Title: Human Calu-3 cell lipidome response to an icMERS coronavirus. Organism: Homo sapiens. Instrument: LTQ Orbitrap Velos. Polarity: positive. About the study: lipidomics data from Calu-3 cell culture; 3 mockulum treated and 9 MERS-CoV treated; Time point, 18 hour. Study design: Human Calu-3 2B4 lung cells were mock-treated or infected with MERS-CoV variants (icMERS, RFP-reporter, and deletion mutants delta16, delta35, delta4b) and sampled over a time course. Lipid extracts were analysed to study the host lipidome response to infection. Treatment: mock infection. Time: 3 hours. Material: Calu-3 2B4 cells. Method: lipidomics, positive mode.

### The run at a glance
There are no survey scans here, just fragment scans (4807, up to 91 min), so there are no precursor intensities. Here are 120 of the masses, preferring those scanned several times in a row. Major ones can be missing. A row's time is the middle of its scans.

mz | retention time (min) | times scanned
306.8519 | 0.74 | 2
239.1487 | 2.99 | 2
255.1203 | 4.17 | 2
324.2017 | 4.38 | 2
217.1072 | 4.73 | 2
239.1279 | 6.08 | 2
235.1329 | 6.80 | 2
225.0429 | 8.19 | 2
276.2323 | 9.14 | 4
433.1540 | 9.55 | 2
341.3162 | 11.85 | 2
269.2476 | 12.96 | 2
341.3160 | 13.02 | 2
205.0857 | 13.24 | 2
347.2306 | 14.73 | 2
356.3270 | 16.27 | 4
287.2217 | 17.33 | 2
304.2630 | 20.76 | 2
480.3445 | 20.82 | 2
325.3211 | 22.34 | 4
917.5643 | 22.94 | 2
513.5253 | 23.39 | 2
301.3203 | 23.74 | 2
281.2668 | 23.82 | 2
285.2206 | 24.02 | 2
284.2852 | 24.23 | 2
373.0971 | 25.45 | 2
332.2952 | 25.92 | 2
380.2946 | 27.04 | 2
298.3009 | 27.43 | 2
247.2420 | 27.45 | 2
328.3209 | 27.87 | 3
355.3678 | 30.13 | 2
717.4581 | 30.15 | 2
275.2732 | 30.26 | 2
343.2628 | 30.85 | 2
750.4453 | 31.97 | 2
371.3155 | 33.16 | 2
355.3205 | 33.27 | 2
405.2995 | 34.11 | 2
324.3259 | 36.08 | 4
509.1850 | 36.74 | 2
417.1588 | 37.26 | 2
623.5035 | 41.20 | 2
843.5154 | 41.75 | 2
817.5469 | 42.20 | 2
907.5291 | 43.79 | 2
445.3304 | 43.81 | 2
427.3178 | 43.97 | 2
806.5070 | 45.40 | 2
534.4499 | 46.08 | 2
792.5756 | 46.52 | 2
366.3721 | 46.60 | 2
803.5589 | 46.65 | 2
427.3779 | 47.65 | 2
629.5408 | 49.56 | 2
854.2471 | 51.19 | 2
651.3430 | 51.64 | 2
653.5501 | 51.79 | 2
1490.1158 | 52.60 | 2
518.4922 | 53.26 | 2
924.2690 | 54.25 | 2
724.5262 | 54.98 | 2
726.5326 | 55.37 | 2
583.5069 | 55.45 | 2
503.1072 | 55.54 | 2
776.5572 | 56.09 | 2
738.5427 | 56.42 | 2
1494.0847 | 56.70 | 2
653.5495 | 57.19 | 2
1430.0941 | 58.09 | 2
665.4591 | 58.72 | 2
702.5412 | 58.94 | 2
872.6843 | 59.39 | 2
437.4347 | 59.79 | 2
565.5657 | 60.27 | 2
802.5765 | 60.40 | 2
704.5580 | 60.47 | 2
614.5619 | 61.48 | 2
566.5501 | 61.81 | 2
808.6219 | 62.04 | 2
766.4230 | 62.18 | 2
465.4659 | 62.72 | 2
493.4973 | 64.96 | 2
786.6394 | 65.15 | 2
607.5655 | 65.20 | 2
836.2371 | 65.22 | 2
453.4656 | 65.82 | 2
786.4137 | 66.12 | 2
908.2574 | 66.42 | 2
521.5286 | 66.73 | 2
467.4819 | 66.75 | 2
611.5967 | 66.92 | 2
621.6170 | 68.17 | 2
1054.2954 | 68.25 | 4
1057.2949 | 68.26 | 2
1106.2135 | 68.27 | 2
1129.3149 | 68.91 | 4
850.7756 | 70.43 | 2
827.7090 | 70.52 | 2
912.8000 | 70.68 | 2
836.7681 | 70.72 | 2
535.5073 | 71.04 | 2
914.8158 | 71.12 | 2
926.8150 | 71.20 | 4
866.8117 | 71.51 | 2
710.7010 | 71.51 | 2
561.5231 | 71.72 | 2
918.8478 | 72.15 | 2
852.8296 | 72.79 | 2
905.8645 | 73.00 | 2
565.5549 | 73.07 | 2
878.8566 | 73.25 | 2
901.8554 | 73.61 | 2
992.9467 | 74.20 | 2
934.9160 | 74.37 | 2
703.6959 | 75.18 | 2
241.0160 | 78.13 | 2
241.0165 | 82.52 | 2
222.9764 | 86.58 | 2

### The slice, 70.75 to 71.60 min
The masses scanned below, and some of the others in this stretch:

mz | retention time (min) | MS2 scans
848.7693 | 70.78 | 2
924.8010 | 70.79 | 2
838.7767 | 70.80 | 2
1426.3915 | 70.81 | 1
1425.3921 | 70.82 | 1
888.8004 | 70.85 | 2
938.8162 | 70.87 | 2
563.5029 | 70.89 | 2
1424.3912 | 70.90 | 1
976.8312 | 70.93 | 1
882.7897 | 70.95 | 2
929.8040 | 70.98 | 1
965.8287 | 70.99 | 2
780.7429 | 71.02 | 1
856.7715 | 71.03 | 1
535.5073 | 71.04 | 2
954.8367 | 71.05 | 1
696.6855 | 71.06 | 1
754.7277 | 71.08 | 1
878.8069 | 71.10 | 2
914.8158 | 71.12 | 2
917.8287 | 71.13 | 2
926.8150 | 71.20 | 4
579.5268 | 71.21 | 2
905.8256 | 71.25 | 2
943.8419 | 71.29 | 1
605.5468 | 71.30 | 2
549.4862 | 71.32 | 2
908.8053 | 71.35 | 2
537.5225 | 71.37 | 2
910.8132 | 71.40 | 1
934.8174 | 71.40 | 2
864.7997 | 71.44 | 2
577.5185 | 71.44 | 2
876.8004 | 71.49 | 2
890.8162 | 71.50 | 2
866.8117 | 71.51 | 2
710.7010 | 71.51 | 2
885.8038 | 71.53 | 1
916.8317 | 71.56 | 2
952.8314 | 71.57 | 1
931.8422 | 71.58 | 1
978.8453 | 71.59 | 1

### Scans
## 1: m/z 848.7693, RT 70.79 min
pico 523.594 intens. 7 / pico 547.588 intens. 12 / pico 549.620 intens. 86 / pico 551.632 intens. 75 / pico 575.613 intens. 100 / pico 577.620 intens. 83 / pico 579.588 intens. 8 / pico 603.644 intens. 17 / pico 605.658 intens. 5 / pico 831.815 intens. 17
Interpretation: Tentative composition C53H102NO6+. This scan alone may not settle the call.
Annotated peaks:
- 605.658 = C42H85O+
- 603.644 = C42H83O+
- 575.613 = C40H79O+

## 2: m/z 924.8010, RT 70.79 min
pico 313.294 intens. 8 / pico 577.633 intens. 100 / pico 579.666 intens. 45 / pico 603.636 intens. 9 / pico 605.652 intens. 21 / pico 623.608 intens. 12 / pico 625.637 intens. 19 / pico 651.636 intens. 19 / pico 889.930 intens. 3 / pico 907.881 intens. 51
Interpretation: Tentative composition C59H106NO6+.

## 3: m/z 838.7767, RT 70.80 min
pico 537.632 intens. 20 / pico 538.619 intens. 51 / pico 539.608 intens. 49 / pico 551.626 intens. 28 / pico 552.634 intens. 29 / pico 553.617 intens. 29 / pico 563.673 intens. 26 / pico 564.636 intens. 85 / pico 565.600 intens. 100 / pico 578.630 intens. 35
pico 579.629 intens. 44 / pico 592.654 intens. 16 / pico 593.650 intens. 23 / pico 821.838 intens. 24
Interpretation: Tentative composition C52H102NO6+. What was isolated is the M+2 isotope of that ion.

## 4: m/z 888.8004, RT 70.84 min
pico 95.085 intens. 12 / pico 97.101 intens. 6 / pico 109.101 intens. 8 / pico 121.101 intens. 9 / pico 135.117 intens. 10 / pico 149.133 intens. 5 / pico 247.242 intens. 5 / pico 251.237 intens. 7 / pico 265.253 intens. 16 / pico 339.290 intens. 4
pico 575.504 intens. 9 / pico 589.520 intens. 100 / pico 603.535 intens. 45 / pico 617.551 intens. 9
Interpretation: triacylglycerol; TG 53:3; C56H102O6; [M+NH4]+.
Annotated peaks:
- 617.551 = C40H73O4+
- 603.535 = C39H71O4+
- 589.520 = C38H69O4+
- 575.504 = C37H67O4+
- 339.290 = C21H39O3+
- 265.253 = C18H33O+
- 251.237 = C17H31O+
- 247.242 = C18H31+
- 149.133 = C11H17+
- 135.117 = C10H15+
- 121.101 = C9H13+
- 109.101 = C8H13+
- 97.101 = C7H13+
- 95.085 = C7H11+

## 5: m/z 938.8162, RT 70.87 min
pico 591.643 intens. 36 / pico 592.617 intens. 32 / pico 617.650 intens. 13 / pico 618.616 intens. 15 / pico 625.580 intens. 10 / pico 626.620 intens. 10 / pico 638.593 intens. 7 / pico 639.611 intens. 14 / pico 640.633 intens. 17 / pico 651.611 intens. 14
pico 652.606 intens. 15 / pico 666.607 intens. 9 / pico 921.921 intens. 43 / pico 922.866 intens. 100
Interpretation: Tentative composition C60H108NO6+.

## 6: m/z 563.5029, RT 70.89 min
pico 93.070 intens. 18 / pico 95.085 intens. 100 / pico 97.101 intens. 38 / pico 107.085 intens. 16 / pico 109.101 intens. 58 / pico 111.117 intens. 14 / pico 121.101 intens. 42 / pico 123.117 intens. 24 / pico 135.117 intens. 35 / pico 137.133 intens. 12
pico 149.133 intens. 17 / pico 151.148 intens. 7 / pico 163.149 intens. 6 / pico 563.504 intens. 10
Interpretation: Composition C36H67O4+; not identified further.
Annotated peaks:
- 563.504 = precursor
- 163.149 = C12H19+
- 151.148 = C11H19+
- 149.133 = C11H17+
- 137.133 = C10H17+
- 135.117 = C10H15+
- 123.117 = C9H15+
- 121.101 = C9H13+
- 111.117 = C8H15+
- 109.101 = C8H13+
- 107.085 = C8H11+
- 97.101 = C7H13+
- 95.085 = C7H11+
- 93.070 = C7H9+

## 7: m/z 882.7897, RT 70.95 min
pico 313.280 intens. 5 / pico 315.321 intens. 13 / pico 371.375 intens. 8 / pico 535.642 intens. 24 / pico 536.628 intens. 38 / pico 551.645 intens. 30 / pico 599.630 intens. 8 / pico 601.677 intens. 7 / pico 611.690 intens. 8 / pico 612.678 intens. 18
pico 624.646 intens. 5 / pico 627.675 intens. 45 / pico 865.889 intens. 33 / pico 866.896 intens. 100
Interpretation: Tentative composition C57H104NO5+.

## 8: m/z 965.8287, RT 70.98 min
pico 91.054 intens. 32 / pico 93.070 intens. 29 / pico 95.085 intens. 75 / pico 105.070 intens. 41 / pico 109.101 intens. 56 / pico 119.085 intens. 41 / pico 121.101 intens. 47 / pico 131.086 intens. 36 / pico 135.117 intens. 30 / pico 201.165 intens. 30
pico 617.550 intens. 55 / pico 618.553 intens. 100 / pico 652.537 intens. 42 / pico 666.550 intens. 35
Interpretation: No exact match. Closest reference: TG 57:7 ([M+NH4]+ 936.8015), shifted by +29.0265 (+CH3N). (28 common, 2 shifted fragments) So [M+NH4]+ of C61H105NO6. The formula is firmer than the structure.
Annotated peaks:
- 135.117 = C10H15+
- 131.086 = C10H11+
- 121.101 = C9H13+
- 119.085 = C9H11+
- 109.101 = C8H13+
- 105.070 = C8H9+
- 95.085 = C7H11+
- 93.070 = C7H9+
- 91.054 = C7H7+

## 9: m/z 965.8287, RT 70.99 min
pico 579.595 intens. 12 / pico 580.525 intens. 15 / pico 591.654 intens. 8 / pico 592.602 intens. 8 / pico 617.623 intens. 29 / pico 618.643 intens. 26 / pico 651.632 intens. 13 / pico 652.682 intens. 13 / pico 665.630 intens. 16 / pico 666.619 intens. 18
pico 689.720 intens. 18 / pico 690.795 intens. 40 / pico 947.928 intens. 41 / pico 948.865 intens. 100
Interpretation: Tentative composition C61H109N2O6+. This ion alone may not settle the call.

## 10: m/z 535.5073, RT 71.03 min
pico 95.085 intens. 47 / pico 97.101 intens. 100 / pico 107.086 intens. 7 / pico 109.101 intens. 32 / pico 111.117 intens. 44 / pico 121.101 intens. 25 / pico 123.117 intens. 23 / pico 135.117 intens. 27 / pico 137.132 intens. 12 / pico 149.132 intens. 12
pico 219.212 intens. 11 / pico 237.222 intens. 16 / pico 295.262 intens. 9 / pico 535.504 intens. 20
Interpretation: Tentative composition C35H67O3+.
Annotated peaks:
- 535.504 = precursor
- 237.222 = C16H29O+
- 149.132 = C11H17+
- 137.132 = C10H17+
- 135.117 = C10H15+
- 123.117 = C9H15+
- 121.101 = C9H13+
- 111.117 = C8H15+
- 109.101 = C8H13+
- 107.086 = C8H11+
- 97.101 = C7H13+
- 95.085 = C7H11+

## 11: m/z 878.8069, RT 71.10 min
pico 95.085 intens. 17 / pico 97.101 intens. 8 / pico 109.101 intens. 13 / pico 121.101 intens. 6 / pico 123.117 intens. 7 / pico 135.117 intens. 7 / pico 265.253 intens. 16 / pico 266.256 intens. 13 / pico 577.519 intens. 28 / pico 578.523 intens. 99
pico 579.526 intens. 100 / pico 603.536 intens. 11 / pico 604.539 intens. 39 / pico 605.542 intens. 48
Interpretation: Low-mass fragments fit 135.117 C10H15+, 123.117 C9H15+, 121.101 C9H13+, 109.101 C8H13+, 97.101 C7H13+, 95.085 C7H11+. No confident formula. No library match.

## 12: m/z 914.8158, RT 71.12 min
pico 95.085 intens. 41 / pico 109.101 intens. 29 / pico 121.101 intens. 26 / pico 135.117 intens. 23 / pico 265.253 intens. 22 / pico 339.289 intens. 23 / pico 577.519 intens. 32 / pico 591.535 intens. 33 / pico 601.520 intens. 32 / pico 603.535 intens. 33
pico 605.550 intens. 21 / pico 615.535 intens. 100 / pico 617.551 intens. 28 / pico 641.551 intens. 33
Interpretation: Level 3: TG 55:4 | C58H104O6 | [M+NH4]+. Only the total of carbons and double bonds is known.
Annotated peaks:
- 641.551 = C42H73O4+
- 617.551 = C40H73O4+
- 615.535 = C40H71O4+
- 605.550 = C39H73O4+
- 603.535 = C39H71O4+
- 601.520 = C39H69O4+
- 591.535 = C38H71O4+
- 577.519 = C37H69O4+
- 339.289 = C21H39O3+
- 265.253 = C18H33O+
- 135.117 = C10H15+
- 121.101 = C9H13+
- 109.101 = C8H13+
- 95.085 = C7H11+

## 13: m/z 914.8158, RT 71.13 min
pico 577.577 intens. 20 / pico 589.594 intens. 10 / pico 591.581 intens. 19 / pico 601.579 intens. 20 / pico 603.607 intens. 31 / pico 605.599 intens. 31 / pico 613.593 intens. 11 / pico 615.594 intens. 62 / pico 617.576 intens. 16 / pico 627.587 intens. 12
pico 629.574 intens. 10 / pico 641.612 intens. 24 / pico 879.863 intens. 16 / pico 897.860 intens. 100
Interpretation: Tentative composition C58H108NO6+. This scan alone may not settle the call.
Annotated peaks:
- 641.612 = C43H79NO2+•
- 617.576 = C40H75NO3+•
- 615.594 = C38H79O5+
- 613.593 = C42H77O2+
- 603.607 = C41H79O2+
- 601.579 = C40H75NO2+•
- 589.594 = C40H77O2+

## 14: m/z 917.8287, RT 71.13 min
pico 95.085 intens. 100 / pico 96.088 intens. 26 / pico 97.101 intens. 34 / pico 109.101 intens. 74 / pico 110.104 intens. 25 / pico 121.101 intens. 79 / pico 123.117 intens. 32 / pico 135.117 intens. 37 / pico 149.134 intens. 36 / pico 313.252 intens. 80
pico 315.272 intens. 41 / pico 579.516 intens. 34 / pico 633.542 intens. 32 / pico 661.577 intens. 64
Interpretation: Tentative composition C57H109N2O6+. This scan alone may not settle the call.
Ranked candidates for C57H105NO6 [M+NH4]+:
- [3-amino-2,3-di(octadec-9-enoyloxy)propyl] octadec-9-enoate, CCCCCCCCC=CCCCCCCCC(=O)OCC(OC(=O)CCCCCCCC=CCCCCCCCC)C(N)OC(=O)CCCCCCCC=CCCCCCCCC (0.14)
- not listed (0.86)
Annotated peaks:
- 661.577 = C42H77O5+
- 313.252 = C22H33O+
- 135.117 = C10H15+
- 123.117 = C9H15+
- 121.101 = C9H13+
- 109.101 = C8H13+
- 97.101 = C7H13+
- 95.085 = C7H11+

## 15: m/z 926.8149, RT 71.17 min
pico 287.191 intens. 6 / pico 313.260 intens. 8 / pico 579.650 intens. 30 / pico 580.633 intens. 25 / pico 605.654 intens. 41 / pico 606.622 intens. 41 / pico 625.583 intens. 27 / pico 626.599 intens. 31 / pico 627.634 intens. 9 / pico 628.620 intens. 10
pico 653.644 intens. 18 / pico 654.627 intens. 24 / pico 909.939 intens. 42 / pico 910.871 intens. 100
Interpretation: Tentative composition C59H108NO6+.

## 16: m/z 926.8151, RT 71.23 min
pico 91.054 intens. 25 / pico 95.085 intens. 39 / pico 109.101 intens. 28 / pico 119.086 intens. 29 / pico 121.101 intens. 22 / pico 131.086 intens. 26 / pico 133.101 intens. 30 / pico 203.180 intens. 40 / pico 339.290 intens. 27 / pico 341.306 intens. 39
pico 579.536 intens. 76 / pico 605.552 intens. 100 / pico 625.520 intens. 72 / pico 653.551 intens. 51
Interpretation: Lipid: TG 56:5 (C59H104O6, [M+NH4]+). Sum composition; the individual chains are not resolved.
Annotated peaks:
- 653.551 = C43H73O4+
- 625.520 = C41H69O4+
- 605.552 = C39H73O4+
- 579.536 = C37H71O4+
- 341.306 = C21H41O3+
- 339.290 = C21H39O3+
- 203.180 = C15H23+
- 133.101 = C10H13+
- 131.086 = C10H11+
- 121.101 = C9H13+
- 119.086 = C9H11+
- 109.101 = C8H13+
- 95.085 = C7H11+
- 91.054 = C7H7+

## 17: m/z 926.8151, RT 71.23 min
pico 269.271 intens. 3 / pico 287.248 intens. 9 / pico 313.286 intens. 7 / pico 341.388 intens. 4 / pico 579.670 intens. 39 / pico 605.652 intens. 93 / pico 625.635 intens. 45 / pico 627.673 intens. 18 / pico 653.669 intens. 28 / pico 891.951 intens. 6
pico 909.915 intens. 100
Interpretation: Composition C59H108NO6+; not identified further. This scan alone may not settle the call.

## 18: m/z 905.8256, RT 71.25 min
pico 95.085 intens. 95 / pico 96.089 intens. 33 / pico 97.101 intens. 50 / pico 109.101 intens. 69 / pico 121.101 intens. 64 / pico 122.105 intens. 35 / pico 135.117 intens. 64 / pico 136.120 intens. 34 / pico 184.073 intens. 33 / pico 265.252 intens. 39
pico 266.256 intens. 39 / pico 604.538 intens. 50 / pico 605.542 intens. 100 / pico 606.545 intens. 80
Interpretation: Ion C56H109N2O6+; neutral C56H105NO6, RDBE 5; structure open.
Annotated peaks:
- 606.545 = C38H72NO4+
- 265.252 = C18H33O+
- 135.117 = C10H15+
- 121.101 = C9H13+
- 109.101 = C8H13+
- 97.101 = C7H13+
- 95.085 = C7H11+

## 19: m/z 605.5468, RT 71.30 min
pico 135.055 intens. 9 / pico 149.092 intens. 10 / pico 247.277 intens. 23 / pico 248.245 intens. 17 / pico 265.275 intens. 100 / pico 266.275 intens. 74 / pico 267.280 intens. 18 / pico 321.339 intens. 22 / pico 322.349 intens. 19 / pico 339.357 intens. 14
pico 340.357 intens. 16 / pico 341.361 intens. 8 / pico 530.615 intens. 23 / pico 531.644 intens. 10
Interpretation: Composition C39H73O4+; not identified further. This scan alone may not settle the call.

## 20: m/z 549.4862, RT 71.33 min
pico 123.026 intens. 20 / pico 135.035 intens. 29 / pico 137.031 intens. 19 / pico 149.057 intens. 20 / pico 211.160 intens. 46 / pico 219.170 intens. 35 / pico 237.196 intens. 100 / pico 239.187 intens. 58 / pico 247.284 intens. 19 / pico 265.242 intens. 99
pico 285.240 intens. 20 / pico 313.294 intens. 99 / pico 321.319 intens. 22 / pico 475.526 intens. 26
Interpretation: Composition C35H65O4+; not identified further. This scan alone may not settle the call.

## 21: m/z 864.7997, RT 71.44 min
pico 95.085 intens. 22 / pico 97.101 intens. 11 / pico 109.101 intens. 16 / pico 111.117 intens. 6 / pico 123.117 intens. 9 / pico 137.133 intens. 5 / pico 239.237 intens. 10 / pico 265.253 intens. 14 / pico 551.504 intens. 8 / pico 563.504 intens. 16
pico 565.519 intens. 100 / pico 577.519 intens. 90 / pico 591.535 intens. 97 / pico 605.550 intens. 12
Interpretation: triacylglycerol; TG 51:1; C54H102O6; [M+NH4]+. Sum composition; the individual chains are not resolved.
Annotated peaks:
- 605.550 = C39H73O4+
- 591.535 = C38H71O4+
- 577.519 = C37H69O4+
- 565.519 = C36H69O4+
- 563.504 = C36H67O4+
- 551.504 = C35H67O4+
- 265.253 = C18H33O+
- 239.237 = C16H31O+
- 137.133 = C10H17+
- 123.117 = C9H15+
- 111.117 = C8H15+
- 109.101 = C8H13+
- 97.101 = C7H13+
- 95.085 = C7H11+

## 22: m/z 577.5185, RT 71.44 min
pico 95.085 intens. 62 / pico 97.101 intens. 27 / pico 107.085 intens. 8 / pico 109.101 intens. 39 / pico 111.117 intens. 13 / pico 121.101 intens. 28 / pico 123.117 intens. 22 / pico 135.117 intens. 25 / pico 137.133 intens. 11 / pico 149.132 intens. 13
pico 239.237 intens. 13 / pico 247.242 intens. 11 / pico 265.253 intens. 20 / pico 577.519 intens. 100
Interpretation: Composition C37H69O4+; not identified further.
Annotated peaks:
- 577.519 = precursor
- 265.253 = C18H33O+
- 247.242 = C18H31+
- 239.237 = C16H31O+
- 149.132 = C11H17+
- 137.133 = C10H17+
- 135.117 = C10H15+
- 123.117 = C9H15+
- 121.101 = C9H13+
- 111.117 = C8H15+
- 109.101 = C8H13+
- 107.085 = C8H11+
- 97.101 = C7H13+
- 95.085 = C7H11+

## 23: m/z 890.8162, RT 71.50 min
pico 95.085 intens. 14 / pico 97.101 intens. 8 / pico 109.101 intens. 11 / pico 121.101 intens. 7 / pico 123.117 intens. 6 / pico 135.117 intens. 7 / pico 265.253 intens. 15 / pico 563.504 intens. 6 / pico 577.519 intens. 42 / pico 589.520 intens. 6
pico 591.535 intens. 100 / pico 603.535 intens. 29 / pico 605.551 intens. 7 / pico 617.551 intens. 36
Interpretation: [M+NH4]+ of TG 53:2, C56H104O6 (rule-based lipid annotation). Only the total of carbons and double bonds is known.
Annotated peaks:
- 617.551 = C40H73O4+
- 605.551 = C39H73O4+
- 603.535 = C39H71O4+
- 591.535 = C38H71O4+
- 589.520 = C38H69O4+
- 577.519 = C37H69O4+
- 563.504 = C36H67O4+
- 265.253 = C18H33O+
- 135.117 = C10H15+
- 123.117 = C9H15+
- 121.101 = C9H13+
- 109.101 = C8H13+
- 97.101 = C7H13+
- 95.085 = C7H11+

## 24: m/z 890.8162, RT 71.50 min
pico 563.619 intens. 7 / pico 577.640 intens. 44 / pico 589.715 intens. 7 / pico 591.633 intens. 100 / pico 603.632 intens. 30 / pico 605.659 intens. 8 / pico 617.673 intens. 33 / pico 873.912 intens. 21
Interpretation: Composition C56H108NO6+; not identified further. This scan alone may not settle the call.
Annotated peaks:
- 605.659 = C42H85O+

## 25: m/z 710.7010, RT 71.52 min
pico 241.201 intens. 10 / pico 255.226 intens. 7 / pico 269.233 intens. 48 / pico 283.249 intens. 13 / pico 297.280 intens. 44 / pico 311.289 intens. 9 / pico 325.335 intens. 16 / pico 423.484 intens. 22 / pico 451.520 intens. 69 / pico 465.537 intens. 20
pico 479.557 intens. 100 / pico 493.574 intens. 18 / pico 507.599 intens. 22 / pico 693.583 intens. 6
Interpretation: Tentative composition C45H92NO4+. This scan alone may not settle the call.

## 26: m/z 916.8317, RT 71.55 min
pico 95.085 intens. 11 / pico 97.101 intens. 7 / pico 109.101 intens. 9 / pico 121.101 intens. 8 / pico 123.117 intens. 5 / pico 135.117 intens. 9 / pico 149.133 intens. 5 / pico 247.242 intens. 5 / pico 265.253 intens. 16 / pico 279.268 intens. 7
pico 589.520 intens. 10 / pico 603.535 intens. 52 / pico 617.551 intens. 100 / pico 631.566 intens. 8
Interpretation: [M+NH4]+ of TG 55:3, C58H106O6 (rule-based lipid annotation).
Annotated peaks:
- 631.566 = C41H75O4+
- 617.551 = C40H73O4+
- 603.535 = C39H71O4+
- 589.520 = C38H69O4+
- 279.268 = C19H35O+
- 265.253 = C18H33O+
- 247.242 = C18H31+
- 149.133 = C11H17+
- 135.117 = C10H15+
- 123.117 = C9H15+
- 121.101 = C9H13+
- 109.101 = C8H13+
- 97.101 = C7H13+
- 95.085 = C7H11+

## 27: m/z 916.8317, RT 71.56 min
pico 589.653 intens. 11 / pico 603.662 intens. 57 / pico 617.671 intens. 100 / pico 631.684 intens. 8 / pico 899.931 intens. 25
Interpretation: Tentative composition C58H110NO6+.

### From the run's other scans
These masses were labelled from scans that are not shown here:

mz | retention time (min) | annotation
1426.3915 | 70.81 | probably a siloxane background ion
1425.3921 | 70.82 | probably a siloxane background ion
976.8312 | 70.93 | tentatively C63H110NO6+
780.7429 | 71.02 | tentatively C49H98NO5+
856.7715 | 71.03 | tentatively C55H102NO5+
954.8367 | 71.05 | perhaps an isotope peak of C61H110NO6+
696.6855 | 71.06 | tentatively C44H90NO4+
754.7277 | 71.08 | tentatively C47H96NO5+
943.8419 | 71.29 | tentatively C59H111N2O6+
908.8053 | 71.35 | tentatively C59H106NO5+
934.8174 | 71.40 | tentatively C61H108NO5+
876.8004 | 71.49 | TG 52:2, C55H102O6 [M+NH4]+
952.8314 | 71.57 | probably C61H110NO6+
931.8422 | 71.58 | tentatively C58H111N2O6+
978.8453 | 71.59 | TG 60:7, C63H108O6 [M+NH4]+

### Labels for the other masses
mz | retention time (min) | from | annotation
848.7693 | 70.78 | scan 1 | tentatively C53H102NO6+
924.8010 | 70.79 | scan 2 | tentatively C59H106NO6+
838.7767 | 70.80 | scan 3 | perhaps an isotope peak of C52H102NO6+
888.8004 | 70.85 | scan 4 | TG 53:3, C56H102O6 [M+NH4]+
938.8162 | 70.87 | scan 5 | tentatively C60H108NO6+
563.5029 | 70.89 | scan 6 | C36H67O4+
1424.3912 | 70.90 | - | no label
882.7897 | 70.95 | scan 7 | tentatively C57H104NO5+
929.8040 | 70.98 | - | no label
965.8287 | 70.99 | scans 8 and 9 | probably C61H105NO6 [M+NH4]+
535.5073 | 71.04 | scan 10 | tentatively C35H67O3+
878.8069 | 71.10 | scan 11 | no label
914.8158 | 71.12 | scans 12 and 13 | TG 55:4, C58H104O6 [M+NH4]+
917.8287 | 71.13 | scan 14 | tentatively C57H109N2O6+
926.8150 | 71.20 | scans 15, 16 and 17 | TG 56:5, C59H104O6 [M+NH4]+
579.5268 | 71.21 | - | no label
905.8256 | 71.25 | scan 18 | C56H109N2O6+
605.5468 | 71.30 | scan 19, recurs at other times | probably C39H73O4+ (perhaps background, or a peak's tail)
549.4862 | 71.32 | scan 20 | probably C35H65O4+
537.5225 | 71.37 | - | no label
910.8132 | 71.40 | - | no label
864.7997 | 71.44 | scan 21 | TG 51:1, C54H102O6 [M+NH4]+
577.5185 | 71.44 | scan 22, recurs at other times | C37H69O4+ (perhaps background, or a peak's tail)
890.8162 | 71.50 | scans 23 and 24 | TG 53:2, C56H104O6 [M+NH4]+
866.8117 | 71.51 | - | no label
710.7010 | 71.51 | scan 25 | tentatively C45H92NO4+
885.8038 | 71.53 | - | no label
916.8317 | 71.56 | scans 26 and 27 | TG 55:3, C58H106O6 [M+NH4]+